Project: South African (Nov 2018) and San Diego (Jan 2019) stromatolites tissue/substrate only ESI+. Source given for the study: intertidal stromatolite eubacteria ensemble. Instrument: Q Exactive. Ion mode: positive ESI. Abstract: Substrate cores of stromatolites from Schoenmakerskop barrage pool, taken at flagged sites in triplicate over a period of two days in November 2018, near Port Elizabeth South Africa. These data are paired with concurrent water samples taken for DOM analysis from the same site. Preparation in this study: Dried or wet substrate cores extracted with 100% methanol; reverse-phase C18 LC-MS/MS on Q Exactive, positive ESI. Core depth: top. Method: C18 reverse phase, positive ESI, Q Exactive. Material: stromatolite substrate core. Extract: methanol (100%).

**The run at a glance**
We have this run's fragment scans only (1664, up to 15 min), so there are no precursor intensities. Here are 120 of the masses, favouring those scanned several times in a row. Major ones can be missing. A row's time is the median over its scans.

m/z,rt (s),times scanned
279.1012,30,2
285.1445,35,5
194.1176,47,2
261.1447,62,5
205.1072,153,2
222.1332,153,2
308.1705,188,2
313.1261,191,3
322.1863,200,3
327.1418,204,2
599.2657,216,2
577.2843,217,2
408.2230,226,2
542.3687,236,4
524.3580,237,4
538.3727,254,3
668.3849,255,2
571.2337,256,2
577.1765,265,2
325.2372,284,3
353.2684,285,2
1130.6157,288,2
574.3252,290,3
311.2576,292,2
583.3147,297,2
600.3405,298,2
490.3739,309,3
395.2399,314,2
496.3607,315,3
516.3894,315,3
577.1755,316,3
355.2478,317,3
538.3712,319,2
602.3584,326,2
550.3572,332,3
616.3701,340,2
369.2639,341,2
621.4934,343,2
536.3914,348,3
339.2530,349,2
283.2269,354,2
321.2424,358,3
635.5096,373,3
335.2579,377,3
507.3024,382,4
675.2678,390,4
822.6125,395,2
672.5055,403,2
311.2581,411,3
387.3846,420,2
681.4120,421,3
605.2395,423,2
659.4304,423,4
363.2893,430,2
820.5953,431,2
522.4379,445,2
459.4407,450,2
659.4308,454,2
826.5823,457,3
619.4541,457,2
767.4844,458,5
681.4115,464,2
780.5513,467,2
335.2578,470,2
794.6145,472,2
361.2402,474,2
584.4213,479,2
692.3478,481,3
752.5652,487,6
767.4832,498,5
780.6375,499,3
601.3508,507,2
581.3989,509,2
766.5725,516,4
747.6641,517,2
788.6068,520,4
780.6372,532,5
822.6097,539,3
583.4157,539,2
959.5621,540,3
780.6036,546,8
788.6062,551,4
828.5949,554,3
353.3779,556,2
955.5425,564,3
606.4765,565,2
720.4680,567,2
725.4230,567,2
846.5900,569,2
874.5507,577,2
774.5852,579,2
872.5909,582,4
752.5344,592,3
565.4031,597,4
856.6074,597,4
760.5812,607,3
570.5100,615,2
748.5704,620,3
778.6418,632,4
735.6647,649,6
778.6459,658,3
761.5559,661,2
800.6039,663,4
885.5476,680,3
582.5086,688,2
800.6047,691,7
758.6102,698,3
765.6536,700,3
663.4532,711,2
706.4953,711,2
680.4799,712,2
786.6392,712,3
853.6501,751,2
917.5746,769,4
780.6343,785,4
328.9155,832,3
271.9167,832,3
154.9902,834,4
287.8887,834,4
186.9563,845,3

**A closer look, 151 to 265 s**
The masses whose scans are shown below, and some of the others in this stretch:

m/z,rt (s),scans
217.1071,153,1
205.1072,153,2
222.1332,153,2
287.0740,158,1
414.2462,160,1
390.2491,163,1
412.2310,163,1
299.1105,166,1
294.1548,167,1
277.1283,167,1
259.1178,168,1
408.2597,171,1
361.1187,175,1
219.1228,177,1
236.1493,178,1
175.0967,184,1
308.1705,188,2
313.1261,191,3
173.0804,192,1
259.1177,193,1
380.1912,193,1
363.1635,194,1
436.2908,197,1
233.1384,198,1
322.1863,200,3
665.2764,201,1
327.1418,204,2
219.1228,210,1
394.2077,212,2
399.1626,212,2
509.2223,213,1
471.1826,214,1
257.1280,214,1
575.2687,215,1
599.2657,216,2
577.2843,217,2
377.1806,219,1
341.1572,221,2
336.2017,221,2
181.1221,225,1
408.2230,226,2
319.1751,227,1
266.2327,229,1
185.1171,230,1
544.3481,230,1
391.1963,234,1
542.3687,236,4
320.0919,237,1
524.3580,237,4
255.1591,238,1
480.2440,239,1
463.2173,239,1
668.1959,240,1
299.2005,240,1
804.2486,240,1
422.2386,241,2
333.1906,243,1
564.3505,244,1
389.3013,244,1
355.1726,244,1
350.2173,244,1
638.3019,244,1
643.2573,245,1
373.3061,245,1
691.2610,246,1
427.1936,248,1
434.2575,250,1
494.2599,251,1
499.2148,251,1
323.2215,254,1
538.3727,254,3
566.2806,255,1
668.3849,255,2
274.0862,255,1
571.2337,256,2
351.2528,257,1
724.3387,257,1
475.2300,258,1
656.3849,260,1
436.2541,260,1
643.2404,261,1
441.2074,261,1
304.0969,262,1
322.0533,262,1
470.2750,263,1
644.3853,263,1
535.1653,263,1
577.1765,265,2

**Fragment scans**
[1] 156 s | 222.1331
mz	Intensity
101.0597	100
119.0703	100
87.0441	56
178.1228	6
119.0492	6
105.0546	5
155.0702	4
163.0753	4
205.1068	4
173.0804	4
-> Ion formula C9H20NO5+; adduct and structure open.
Peak assignments: 87.0441 = C4H7O2+; 101.0597 = C5H9O2+; 105.0546 = C4H9O3+; 119.0492 = C8H7O+; 119.0703 = C5H11O3+; 155.0702 = C8H11O3+

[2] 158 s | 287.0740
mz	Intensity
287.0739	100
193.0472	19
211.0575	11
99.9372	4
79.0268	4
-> Ion formula C10H16NaO8+; adduct and structure open.
Peak assignments: 193.0472 = C8H10NaO4+ (loss of C2H6O4); 211.0575 = C8H12NaO5+ (loss of C2H4O3); 287.0739 = C10H16NaO8+ precursor

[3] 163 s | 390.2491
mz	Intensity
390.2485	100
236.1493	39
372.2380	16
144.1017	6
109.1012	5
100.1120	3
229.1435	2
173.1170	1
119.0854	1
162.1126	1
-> Ion C19H36NO7+; neutral C19H35NO7, RDBE 3; structure open.
Peak assignments: 100.1120 = C6H14N+; 109.1012 = C8H13+; 144.1017 = C7H14NO2+; 229.1435 = C12H21O4+; 236.1493 = C10H22NO5+; 372.2380 = C19H34NO6+ (loss of H2O); 390.2485 = C19H36NO7+ precursor

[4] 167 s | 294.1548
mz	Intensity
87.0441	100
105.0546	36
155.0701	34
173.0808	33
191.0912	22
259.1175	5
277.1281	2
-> [M+NH4]+ of C12H20O7; best candidate, uncertain: 3R-[3R-(3R-Hydroxybutyryloxy)-butyryloxy)buteric acid, CC(O)CC(=O)OC(C)CC(=O)OC(C)CC(=O)O. Class: Carboxylic acids and derivatives.
Peak assignments: 87.0441 = C4H7O2+; 105.0546 = C4H9O3+; 155.0701 = C8H11O3+; 173.0808 = C8H13O4+; 191.0912 = C8H15O5+; 259.1175 = C12H19O6+ (loss of H2O + NH3)
Chance of each structure for C12H20O7 [M+NH4]+: 3R-[3R-(3R-Hydroxybutyryloxy)-butyryloxy)buteric acid, CC(O)CC(=O)OC(C)CC(=O)OC(C)CC(=O)O (0.70); not listed (0.30)

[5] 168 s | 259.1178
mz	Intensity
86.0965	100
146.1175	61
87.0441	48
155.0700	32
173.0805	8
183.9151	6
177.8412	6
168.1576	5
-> Comes out with scan 4, and the two masses fit one molecule, C12H20O7, as [M+NH4]+ there and [M+H-H2O]+ here. Going by this scan only: Low-mass fragments fit 155.0700 C8H11O3+, 87.0441 C4H7O2+, 86.0965 C5H12N+. Commonly read as 86.0965 (leucine or isoleucine immonium), though other structures fit.

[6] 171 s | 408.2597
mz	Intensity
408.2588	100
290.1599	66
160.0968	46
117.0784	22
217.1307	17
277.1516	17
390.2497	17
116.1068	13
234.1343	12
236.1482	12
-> The ion is best explained as C19H38NO8+.
Peak assignments: 116.1068 = C6H14NO+; 160.0968 = C7H14NO3+; 234.1343 = C10H20NO5+; 236.1482 = C10H22NO5+; 290.1599 = C13H24NO6+; 390.2497 = C19H36NO7+ (loss of H2O); 408.2588 = C19H38NO8+ precursor

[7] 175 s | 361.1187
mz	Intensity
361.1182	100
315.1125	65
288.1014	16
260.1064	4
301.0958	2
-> Likely formula C21H16N2O4 ([M+H]+, ion C21H17N2O4+).
Peak assignments: 260.1064 = C18H14NO+; 288.1014 = C19H14NO2+ (loss of C2H3NO2); 315.1125 = C20H15N2O2+ (loss of CH2O2); 361.1182 = C21H17N2O4+ precursor

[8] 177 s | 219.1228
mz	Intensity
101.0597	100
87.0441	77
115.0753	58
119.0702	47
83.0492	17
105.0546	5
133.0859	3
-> Likely formula C10H18O5 ([M+H]+, ion C10H19O5+).
Peak assignments: 83.0492 = C5H7O+; 87.0441 = C4H7O2+; 101.0597 = C5H9O2+; 105.0546 = C4H9O3+; 115.0753 = C6H11O2+; 119.0702 = C5H11O3+
Chance of each structure for C10H18O5 [M+H]+: 3-(3-hydroxypentanoyloxy)pentanoic acid, CCC(O)CC(=O)OC(CC)CC(=O)O (0.13); 3-(3-hydroxyhexanoyloxy)butanoic acid, CCCC(O)CC(=O)OC(C)CC(=O)O (0.12); not listed (0.75)

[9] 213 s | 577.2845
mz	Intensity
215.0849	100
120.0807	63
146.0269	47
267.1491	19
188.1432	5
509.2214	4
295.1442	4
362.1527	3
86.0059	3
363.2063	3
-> Low-mass fragments fit 120.0807 C8H10N+. Commonly read as 120.0807 (phenylalanine immonium), though other structures fit. Formula candidates: C32H41N4O4S+ 0.10.

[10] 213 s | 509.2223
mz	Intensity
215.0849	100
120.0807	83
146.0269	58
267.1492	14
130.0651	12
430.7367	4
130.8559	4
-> Low-mass fragments fit 130.0651 C9H8N+, 120.0807 C8H10N+. Commonly read as 120.0807 (phenylalanine immonium), though other structures fit.

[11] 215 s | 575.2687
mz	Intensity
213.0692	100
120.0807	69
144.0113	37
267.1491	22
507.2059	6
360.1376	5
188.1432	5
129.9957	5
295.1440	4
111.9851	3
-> [M+H]+ of C32H38N4O4S; probably Aeruginosamide B, C=CC(C)(C)NC(Cc1ccccc1)C(=O)NC(Cc1ccccc1)C(=O)N1CCCC1c1nc(C(=O)OC)cs1 or a near isomer. Class: Carboxylic acids and derivatives.
Peak assignments: 120.0807 = C8H10N+; 129.9957 = C4H4NO2S+; 144.0113 = C5H6NO2S+; 188.1432 = C13H18N+; 360.1376 = C18H22N3O3S+; 507.2059 = C27H31N4O4S+ (loss of C5H8)

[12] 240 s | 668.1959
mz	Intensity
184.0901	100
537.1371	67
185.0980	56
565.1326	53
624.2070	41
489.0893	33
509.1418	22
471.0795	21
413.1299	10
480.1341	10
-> Mass differences fit CO2 to 624.2070.

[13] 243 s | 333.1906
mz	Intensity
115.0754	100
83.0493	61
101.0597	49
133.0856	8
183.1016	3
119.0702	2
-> Likely formula C16H28O7 ([M+H]+, ion C16H29O7+).
Peak assignments: 83.0493 = C5H7O+; 101.0597 = C5H9O2+; 115.0754 = C6H11O2+; 133.0856 = C6H13O3+

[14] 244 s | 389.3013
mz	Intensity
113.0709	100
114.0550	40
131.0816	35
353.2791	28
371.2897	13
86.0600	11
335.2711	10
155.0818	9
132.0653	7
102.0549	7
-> Likely formula C20H40N2O5 ([M+H]+, ion C20H41N2O5+). Class: Carboxylic acids and derivatives.
Peak assignments: 86.0600 = C4H8NO+; 102.0549 = C4H8NO2+; 113.0709 = C5H9N2O+; 114.0550 = C5H8NO2+; 131.0816 = C5H11N2O2+; 132.0653 = C5H10NO3+; 155.0818 = C7H11N2O2+; 353.2791 = C20H37N2O3+ (loss of 2 H2O); 371.2897 = C20H39N2O4+ (loss of H2O)

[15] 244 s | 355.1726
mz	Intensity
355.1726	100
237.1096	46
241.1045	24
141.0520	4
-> Appears at about the same time as scan 13, and the two masses fit one molecule, C16H28O7, as [M+H]+ there and [M+Na]+ here. The ion is then C16H28NaO7+.
Peak assignments: 141.0520 = C5H10NaO3+; 237.1096 = C11H18NaO4+; 241.1045 = C10H18NaO5+; 355.1726 = C16H28NaO7+ precursor
Chance of each structure for C16H28O7 [M+Na]+: COC(=O)C(OC(=O)C(OC(=O)C(O)C(C)C)C(C)C)C(C)C (0.09); CCCCC(O)C(=O)OC(=O)C(CCC)OC(=O)C(O)C(C)C (0.03); not listed (0.88)

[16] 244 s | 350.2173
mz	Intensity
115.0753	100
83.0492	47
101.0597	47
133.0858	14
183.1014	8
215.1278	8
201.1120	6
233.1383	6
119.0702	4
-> Comes out with scan 13, and together they fit one molecule, C16H28O7, as [M+H]+ there and [M+NH4]+ here. So this ion is probably C16H32NO7+.
Peak assignments: 83.0492 = C5H7O+; 101.0597 = C5H9O2+; 115.0753 = C6H11O2+; 119.0702 = C5H11O3+; 133.0858 = C6H13O3+; 183.1014 = C10H15O3+; 201.1120 = C10H17O4+; 215.1278 = C11H19O4+; 233.1383 = C11H21O5+

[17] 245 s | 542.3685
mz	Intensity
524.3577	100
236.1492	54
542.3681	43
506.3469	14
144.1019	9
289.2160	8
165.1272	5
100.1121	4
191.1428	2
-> Ion formula probably C29H52NO8+.
Peak assignments: 100.1121 = C6H14N+; 144.1019 = C7H14NO2+; 165.1272 = C11H17O+; 236.1492 = C10H22NO5+; 289.2160 = C19H29O2+; 506.3469 = C29H48NO6+ (loss of 2 H2O); 524.3577 = C29H50NO7+ (loss of H2O); 542.3681 = C29H52NO8+ precursor

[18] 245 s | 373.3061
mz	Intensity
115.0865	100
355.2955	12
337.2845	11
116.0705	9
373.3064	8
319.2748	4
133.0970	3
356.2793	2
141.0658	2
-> Likely formula C20H40N2O4 ([M+H]+, ion C20H41N2O4+).
Peak assignments: 115.0865 = C5H11N2O+; 116.0705 = C5H10NO2+; 337.2845 = C20H37N2O2+ (loss of 2 H2O); 355.2955 = C20H39N2O3+ (loss of H2O); 373.3064 = C20H41N2O4+ precursor

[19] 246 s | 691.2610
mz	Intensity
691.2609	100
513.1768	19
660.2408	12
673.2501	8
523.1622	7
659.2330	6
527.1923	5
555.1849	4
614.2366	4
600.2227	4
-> Mass differences fit H2O to 673.2501, CH4O to 659.2330. Formula candidates: C35H39N4O11+ 0.27.

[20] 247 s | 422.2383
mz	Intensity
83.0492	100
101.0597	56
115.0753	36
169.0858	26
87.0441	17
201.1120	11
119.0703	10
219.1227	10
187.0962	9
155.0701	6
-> Likely formula C19H32O9 ([M+NH4]+, ion C19H36NO9+).
Peak assignments: 83.0492 = C5H7O+; 87.0441 = C4H7O2+; 101.0597 = C5H9O2+; 115.0753 = C6H11O2+; 119.0703 = C5H11O3+; 155.0701 = C8H11O3+; 169.0858 = C9H13O3+; 187.0962 = C9H15O4+; 201.1120 = C10H17O4+; 219.1227 = C10H19O5+

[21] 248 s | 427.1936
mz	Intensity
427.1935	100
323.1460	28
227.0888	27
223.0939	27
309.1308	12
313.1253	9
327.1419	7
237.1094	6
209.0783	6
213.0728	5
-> Likely formula C19H32O9 ([M+Na]+, ion C19H32NaO9+).
Peak assignments: 209.0783 = C9H14NaO4+; 213.0728 = C8H14NaO5+; 223.0939 = C10H16NaO4+; 227.0888 = C9H16NaO5+; 237.1094 = C11H18NaO4+; 309.1308 = C14H22NaO6+; 313.1253 = C13H22NaO7+; 323.1460 = C15H24NaO6+; 327.1419 = C14H24NaO7+; 427.1935 = C19H32NaO9+ precursor

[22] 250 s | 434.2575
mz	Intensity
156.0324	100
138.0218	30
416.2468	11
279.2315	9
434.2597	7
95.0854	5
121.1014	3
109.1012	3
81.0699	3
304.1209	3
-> Mass differences fit H2O to 416.2468. Formula candidates: C21H40NO6S+ 0.88. The first would be C21H39NO6S as [M+H]+. Under C21H40NO6S+: peaks explained: 416.2468 C21H38NO5S+, 279.2315 C18H31O2+, 156.0324 C3H10NO4S+, 138.0218 C3H8NO3S+, 95.0854 C7H11+.

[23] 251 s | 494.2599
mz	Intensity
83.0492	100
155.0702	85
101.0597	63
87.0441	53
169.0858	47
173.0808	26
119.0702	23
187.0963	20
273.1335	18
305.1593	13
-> Likely formula C22H36O11 ([M+NH4]+, ion C22H40NO11+). Class: Carboxylic acids and derivatives.
Peak assignments: 83.0492 = C5H7O+; 87.0441 = C4H7O2+; 101.0597 = C5H9O2+; 119.0702 = C5H11O3+; 155.0702 = C8H11O3+; 169.0858 = C9H13O3+; 173.0808 = C8H13O4+; 187.0963 = C9H15O4+; 273.1335 = C13H21O6+; 305.1593 = C14H25O7+

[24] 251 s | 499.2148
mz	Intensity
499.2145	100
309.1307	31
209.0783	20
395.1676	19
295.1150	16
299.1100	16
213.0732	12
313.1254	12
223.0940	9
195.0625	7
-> Appears at about the same time as scan 23, and together they fit one molecule, C22H36O11, as [M+NH4]+ there and [M+Na]+ here. So this ion is probably C22H36NaO11+.
Peak assignments: 195.0625 = C8H12NaO4+; 209.0783 = C9H14NaO4+; 213.0732 = C8H14NaO5+; 223.0940 = C10H16NaO4+; 295.1150 = C13H20NaO6+; 299.1100 = C12H20NaO7+; 309.1307 = C14H22NaO6+; 313.1254 = C13H22NaO7+; 395.1676 = C18H28NaO8+; 499.2145 = C22H36NaO11+ precursor

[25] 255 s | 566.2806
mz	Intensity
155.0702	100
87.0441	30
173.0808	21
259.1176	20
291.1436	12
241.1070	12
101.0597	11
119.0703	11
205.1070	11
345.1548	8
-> Likely formula C25H40O13 ([M+NH4]+, ion C25H44NO13+).
Peak assignments: 87.0441 = C4H7O2+; 101.0597 = C5H9O2+; 119.0703 = C5H11O3+; 155.0702 = C8H11O3+; 173.0808 = C8H13O4+; 205.1070 = C9H17O5+; 241.1070 = C12H17O5+; 259.1176 = C12H19O6+; 291.1436 = C13H23O7+; 345.1548 = C16H25O8+
Chance of each structure for C25H40O13 [M+NH4]+: COC(=O)CC(C)OC(=O)CC(C)OC(=O)CC(C)OC(=O)CC(C)OC(=O)CC(C)OC(=O)CC(C)O (in silico) (0.16); not listed (0.84)

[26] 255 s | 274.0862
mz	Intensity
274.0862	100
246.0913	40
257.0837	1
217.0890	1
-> Ion formula C18H12NO2+; adduct and structure open.
Peak assignments: 246.0913 = C17H12NO+ (loss of CO); 274.0862 = C18H12NO2+ precursor

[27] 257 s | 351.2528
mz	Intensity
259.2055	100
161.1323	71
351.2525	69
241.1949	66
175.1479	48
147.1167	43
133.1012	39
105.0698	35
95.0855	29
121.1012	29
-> Likely the lipid MG 18:4 (C21H34O4, [M+H]+).
Peak assignments: 95.0855 = C7H11+; 105.0698 = C8H9+; 121.1012 = C9H13+; 133.1012 = C10H13+; 147.1167 = C11H15+; 161.1323 = C12H17+; 175.1479 = C13H19+; 241.1949 = C18H25+; 259.2055 = C18H27O+ (loss of C3H8O3); 351.2525 = C21H35O4+ precursor

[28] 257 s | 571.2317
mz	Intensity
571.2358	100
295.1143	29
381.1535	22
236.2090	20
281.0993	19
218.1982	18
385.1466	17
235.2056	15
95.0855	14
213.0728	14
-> Low-mass fragments fit 95.0855 C7H11+.

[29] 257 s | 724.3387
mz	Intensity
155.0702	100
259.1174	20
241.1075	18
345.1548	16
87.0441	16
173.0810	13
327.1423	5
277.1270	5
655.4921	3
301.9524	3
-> Likely formula C32H50O17 ([M+NH4]+, ion C32H54NO17+).
Peak assignments: 87.0441 = C4H7O2+; 155.0702 = C8H11O3+; 173.0810 = C8H13O4+; 241.1075 = C12H17O5+; 259.1174 = C12H19O6+; 277.1270 = C12H21O7+; 345.1548 = C16H25O8+
Chance of each structure for C32H50O17 [M+NH4]+: CC(O)CC(=O)OC(C)CC(=O)OC(C)CC(=O)OC(C)CC(=O)OC(C)CC(=O)OC(C)CC(=O)OC(C)CC(=O)OC(C)CC(=O)O (in silico) (0.24); not listed (0.76)

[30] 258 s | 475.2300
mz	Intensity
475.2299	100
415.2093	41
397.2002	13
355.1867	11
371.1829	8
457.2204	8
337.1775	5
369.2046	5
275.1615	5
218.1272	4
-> Likely formula C24H36O8 ([M+Na]+, ion C24H36NaO8+).
Peak assignments: 275.1615 = C15H24NaO3+; 337.1775 = C20H26NaO3+; 355.1867 = C20H28NaO4+; 371.1829 = C20H28NaO5+; 415.2093 = C22H32NaO6+ (loss of C2H4O2); 457.2204 = C24H34NaO7+ (loss of H2O); 475.2299 = C24H36NaO8+ precursor

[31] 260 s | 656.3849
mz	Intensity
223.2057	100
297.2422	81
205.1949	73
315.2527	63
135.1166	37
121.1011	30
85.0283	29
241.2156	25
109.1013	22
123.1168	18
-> Ion formula probably C30H58NO14+.
Peak assignments: 85.0283 = C4H5O2+; 109.1013 = C8H13+; 121.1011 = C9H13+; 123.1168 = C9H15+; 135.1166 = C10H15+; 205.1949 = C15H25+; 223.2057 = C15H27O+; 241.2156 = C15H29O2+; 297.2422 = C18H33O3+; 315.2527 = C18H35O4+

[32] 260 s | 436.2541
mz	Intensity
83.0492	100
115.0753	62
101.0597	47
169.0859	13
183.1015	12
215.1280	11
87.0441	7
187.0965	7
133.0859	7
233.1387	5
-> Likely formula C20H34O9 ([M+NH4]+, ion C20H38NO9+).
Peak assignments: 83.0492 = C5H7O+; 87.0441 = C4H7O2+; 101.0597 = C5H9O2+; 115.0753 = C6H11O2+; 133.0859 = C6H13O3+; 169.0859 = C9H13O3+; 183.1015 = C10H15O3+; 187.0965 = C9H15O4+; 215.1280 = C11H19O4+; 233.1387 = C11H21O5+

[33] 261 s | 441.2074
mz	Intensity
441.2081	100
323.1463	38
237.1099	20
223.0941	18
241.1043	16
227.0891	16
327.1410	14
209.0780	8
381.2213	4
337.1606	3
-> Likely formula C20H34O9 ([M+Na]+, ion C20H34NaO9+).
Peak assignments: 209.0780 = C9H14NaO4+; 223.0941 = C10H16NaO4+; 227.0891 = C9H16NaO5+; 237.1099 = C11H18NaO4+; 241.1043 = C10H18NaO5+; 323.1463 = C15H24NaO6+; 327.1410 = C14H24NaO7+; 441.2081 = C20H34NaO9+ precursor

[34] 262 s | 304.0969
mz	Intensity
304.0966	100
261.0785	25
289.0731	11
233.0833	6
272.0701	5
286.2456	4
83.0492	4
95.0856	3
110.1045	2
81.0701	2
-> Likely formula C19H13NO3 ([M+H]+, ion C19H14NO3+).
Peak assignments: 83.0492 = C5H7O+; 233.0833 = C16H11NO+•; 261.0785 = C17H11NO2+•; 272.0701 = C18H10NO2+ (loss of CH4O); 289.0731 = C18H11NO3+•; 304.0966 = C19H14NO3+ precursor
Chance of each structure for C19H13NO3 [M+H]+: 8-(1H-indol-3-yl)-2-methoxynaphthalene-1,4-dione, COC1=CC(=O)c2cccc(-c3c[nH]c4ccccc34)c2C1=O (0.48); not listed (0.52)

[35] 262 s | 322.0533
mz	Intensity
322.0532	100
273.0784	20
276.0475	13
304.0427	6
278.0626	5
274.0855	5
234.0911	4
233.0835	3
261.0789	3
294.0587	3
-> Likely formula C18H11NO3S ([M+H]+, ion C18H12NO3S+).
Peak assignments: 233.0835 = C16H11NO+•; 234.0911 = C16H12NO+ (loss of C2O2S); 261.0789 = C17H11NO2+•; 273.0784 = C18H11NO2+•; 274.0855 = C18H12NO2+ (loss of OS); 276.0475 = C17H10NOS+ (loss of CH2O2); 278.0626 = C17H12NOS+ (loss of CO2); 294.0587 = C17H12NO2S+ (loss of CO); 304.0427 = C18H10NO2S+ (loss of H2O); 322.0532 = C18H12NO3S+ precursor

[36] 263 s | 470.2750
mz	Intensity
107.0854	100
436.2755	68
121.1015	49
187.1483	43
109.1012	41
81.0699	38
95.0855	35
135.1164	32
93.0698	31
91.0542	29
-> Ion formula probably C24H40NO8+.
Peak assignments: 81.0699 = C6H9+; 91.0542 = C7H7+; 93.0698 = C7H9+; 95.0855 = C7H11+; 107.0854 = C8H11+; 109.1012 = C8H13+; 121.1015 = C9H13+; 135.1164 = C10H15+; 187.1483 = C14H19+

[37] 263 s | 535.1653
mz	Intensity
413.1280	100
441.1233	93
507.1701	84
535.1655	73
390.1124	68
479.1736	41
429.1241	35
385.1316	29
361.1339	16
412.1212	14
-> Likely formula C35H22N2O4 ([M+H]+, ion C35H23N2O4+).
Peak assignments: 361.1339 = C25H17N2O+; 390.1124 = C26H16NO3+; 412.1212 = C28H16N2O2+•; 413.1280 = C28H17N2O2+; 429.1241 = C28H17N2O3+; 441.1233 = C29H17N2O3+ (loss of C6H6O); 479.1736 = C33H23N2O2+ (loss of C2O2); 507.1701 = C34H23N2O3+ (loss of CO); 535.1655 = C35H23N2O4+ precursor
Chance of each structure for C35H22N2O4 [M+H]+: O=C1C(=Cc2ccc(O)cc2)c2[nH]c3ccccc3c2C1=C1C(=O)C(c2ccc(O)cc2)c2[nH]c3ccccc3c21 (in silico) (0.14); not listed (0.86)

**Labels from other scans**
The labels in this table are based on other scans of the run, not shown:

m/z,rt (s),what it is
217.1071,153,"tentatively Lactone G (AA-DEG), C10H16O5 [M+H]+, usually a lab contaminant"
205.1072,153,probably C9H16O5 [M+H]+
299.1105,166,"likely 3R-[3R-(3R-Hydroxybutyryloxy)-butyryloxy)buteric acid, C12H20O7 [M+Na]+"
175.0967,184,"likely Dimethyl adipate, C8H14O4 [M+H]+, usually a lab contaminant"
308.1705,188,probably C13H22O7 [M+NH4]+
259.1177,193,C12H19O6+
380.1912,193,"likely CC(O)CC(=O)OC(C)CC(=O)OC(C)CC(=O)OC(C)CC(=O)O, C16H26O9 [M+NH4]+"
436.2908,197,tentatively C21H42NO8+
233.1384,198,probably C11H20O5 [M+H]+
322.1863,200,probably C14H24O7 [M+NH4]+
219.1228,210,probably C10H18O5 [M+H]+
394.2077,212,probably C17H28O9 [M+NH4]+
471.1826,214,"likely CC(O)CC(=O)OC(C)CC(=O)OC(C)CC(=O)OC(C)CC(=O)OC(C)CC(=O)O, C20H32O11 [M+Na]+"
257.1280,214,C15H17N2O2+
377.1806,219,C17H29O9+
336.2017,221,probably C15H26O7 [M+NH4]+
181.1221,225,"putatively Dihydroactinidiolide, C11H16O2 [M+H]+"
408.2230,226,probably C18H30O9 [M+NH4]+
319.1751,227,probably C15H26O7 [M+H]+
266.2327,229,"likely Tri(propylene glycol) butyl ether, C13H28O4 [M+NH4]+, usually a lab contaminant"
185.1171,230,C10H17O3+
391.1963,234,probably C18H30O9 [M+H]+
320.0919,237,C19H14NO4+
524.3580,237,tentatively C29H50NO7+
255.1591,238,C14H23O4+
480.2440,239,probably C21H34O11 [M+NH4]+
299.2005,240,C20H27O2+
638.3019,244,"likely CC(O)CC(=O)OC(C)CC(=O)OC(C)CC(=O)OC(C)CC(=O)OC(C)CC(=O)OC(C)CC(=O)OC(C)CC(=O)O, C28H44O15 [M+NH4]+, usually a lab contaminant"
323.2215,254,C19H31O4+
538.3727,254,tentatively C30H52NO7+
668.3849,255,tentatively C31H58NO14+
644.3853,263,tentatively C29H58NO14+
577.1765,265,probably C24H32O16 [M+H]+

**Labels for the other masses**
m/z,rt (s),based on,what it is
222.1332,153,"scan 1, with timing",probably [M+NH4]+ of the molecule that gives 205.1072 (C9H16O5)
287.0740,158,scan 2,C10H16NaO8+
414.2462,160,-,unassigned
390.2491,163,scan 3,C19H36NO7+
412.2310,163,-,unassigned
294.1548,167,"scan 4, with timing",probably [M+NH4]+ of the molecule that gives 299.1105 (C12H20O7)
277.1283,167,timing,probably [M+H]+ of the molecule that gives 299.1105 (C12H20O7)
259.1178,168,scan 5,unassigned
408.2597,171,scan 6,C19H38NO8+
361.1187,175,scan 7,probably C21H16N2O4 [M+H]+
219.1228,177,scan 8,probably C10H18O5 [M+H]+
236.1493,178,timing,probably [M+NH4]+ of the molecule that gives 219.1228 (C10H18O5)
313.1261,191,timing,probably [M+Na]+ of the molecule that gives 308.1705 (C13H22O7)
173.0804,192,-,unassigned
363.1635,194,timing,probably [M+H]+ of the molecule that gives 380.1912 (C16H26O9)
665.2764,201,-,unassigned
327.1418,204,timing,probably [M+Na]+ of the molecule that gives 322.1863 (C14H24O7)
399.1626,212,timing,probably [M+Na]+ of the molecule that gives 394.2077 (C17H28O9)
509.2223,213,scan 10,unassigned
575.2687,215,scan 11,"likely Aeruginosamide B or an isomer, C32H38N4O4S [M+H]+"
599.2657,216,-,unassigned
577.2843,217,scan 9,unassigned
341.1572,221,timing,probably [M+Na]+ of the molecule that gives 336.2017 (C15H26O7)
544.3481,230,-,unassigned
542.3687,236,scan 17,tentatively C29H52NO8+
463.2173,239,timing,probably [M+H]+ of the molecule that gives 480.2440 (C21H34O11)
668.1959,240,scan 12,unassigned
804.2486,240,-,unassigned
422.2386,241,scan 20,probably C19H32O9 [M+NH4]+
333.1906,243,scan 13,probably C16H28O7 [M+H]+
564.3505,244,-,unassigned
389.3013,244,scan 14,probably C20H40N2O5 [M+H]+
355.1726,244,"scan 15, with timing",probably [M+Na]+ of the molecule that gives 333.1906 (C16H28O7)
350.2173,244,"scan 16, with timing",probably [M+NH4]+ of the molecule that gives 333.1906 (C16H28O7)
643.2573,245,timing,"probably [M+Na]+ of the molecule that gives 638.3019 (C28H44O15), usually a lab contaminant"
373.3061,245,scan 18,probably C20H40N2O4 [M+H]+
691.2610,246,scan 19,unassigned
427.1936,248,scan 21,probably C19H32O9 [M+Na]+
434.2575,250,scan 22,unassigned
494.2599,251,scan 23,probably C22H36O11 [M+NH4]+
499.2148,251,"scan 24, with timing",probably [M+Na]+ of the molecule that gives 494.2599 (C22H36O11)
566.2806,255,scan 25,probably C25H40O13 [M+NH4]+
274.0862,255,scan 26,C18H12NO2+
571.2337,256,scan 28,unassigned
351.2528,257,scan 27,"likely MG 18:4, C21H34O4 [M+H]+"
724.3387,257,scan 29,probably C32H50O17 [M+NH4]+
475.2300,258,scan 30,probably C24H36O8 [M+Na]+
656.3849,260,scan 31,tentatively C30H58NO14+
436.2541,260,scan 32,probably C20H34O9 [M+NH4]+
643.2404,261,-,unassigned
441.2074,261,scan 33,probably C20H34O9 [M+Na]+
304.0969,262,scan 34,probably C19H13NO3 [M+H]+
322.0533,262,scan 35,probably C18H11NO3S [M+H]+
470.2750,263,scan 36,tentatively C24H40NO8+
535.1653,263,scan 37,probably C35H22N2O4 [M+H]+

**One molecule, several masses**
- At 153 s, 2 masses probably come from one molecule, C9H16O5: 205.1072 [M+H]+ and 222.1332 [M+NH4]+.
- At 166 s, 3 masses probably come from one molecule, likely 3R-[3R-(3R-Hydroxybutyryloxy)-butyryloxy)buteric acid (C12H20O7): 299.1105 [M+Na]+, 277.1283 [M+H]+ and 294.1548 [M+NH4]+.
- At 177 s, 2 masses probably come from one molecule, C10H18O5: 219.1228 [M+H]+ and 236.1493 [M+NH4]+.
- At 188 s, 2 masses probably come from one molecule, C13H22O7: 308.1705 [M+NH4]+ and 313.1261 [M+Na]+.
- At 193 s, 2 masses probably come from one molecule, likely CC(O)CC(=O)OC(C)CC(=O)OC(C)CC(=O)OC(C)CC(=O)O (C16H26O9): 380.1912 [M+NH4]+ and 363.1635 [M+H]+.
- At 200 s, 2 masses probably come from one molecule, C14H24O7: 322.1863 [M+NH4]+ and 327.1418 [M+Na]+.
- At 212 s, 2 masses probably come from one molecule, C17H28O9: 394.2077 [M+NH4]+ and 399.1626 [M+Na]+.
- At 221 s, 2 masses probably come from one molecule, C15H26O7: 336.2017 [M+NH4]+ and 341.1572 [M+Na]+.
- At 239 s, 2 masses probably come from one molecule, C21H34O11: 480.2440 [M+NH4]+ and 463.2173 [M+H]+.
- At 243 s, 3 masses probably come from one molecule, C16H28O7: 333.1906 [M+H]+, 355.1726 [M+Na]+ and 350.2173 [M+NH4]+.
- At 244 s, 2 masses probably come from one molecule, likely CC(O)CC(=O)OC(C)CC(=O)OC(C)CC(=O)OC(C)CC(=O)OC(C)CC(=O)OC(C)CC(=O)OC(C)CC(=O)O (C28H44O15), usually a lab contaminant: 638.3019 [M+NH4]+ and 643.2573 [M+Na]+.
- At 251 s, 2 masses probably come from one molecule, C22H36O11: 494.2599 [M+NH4]+ and 499.2148 [M+Na]+.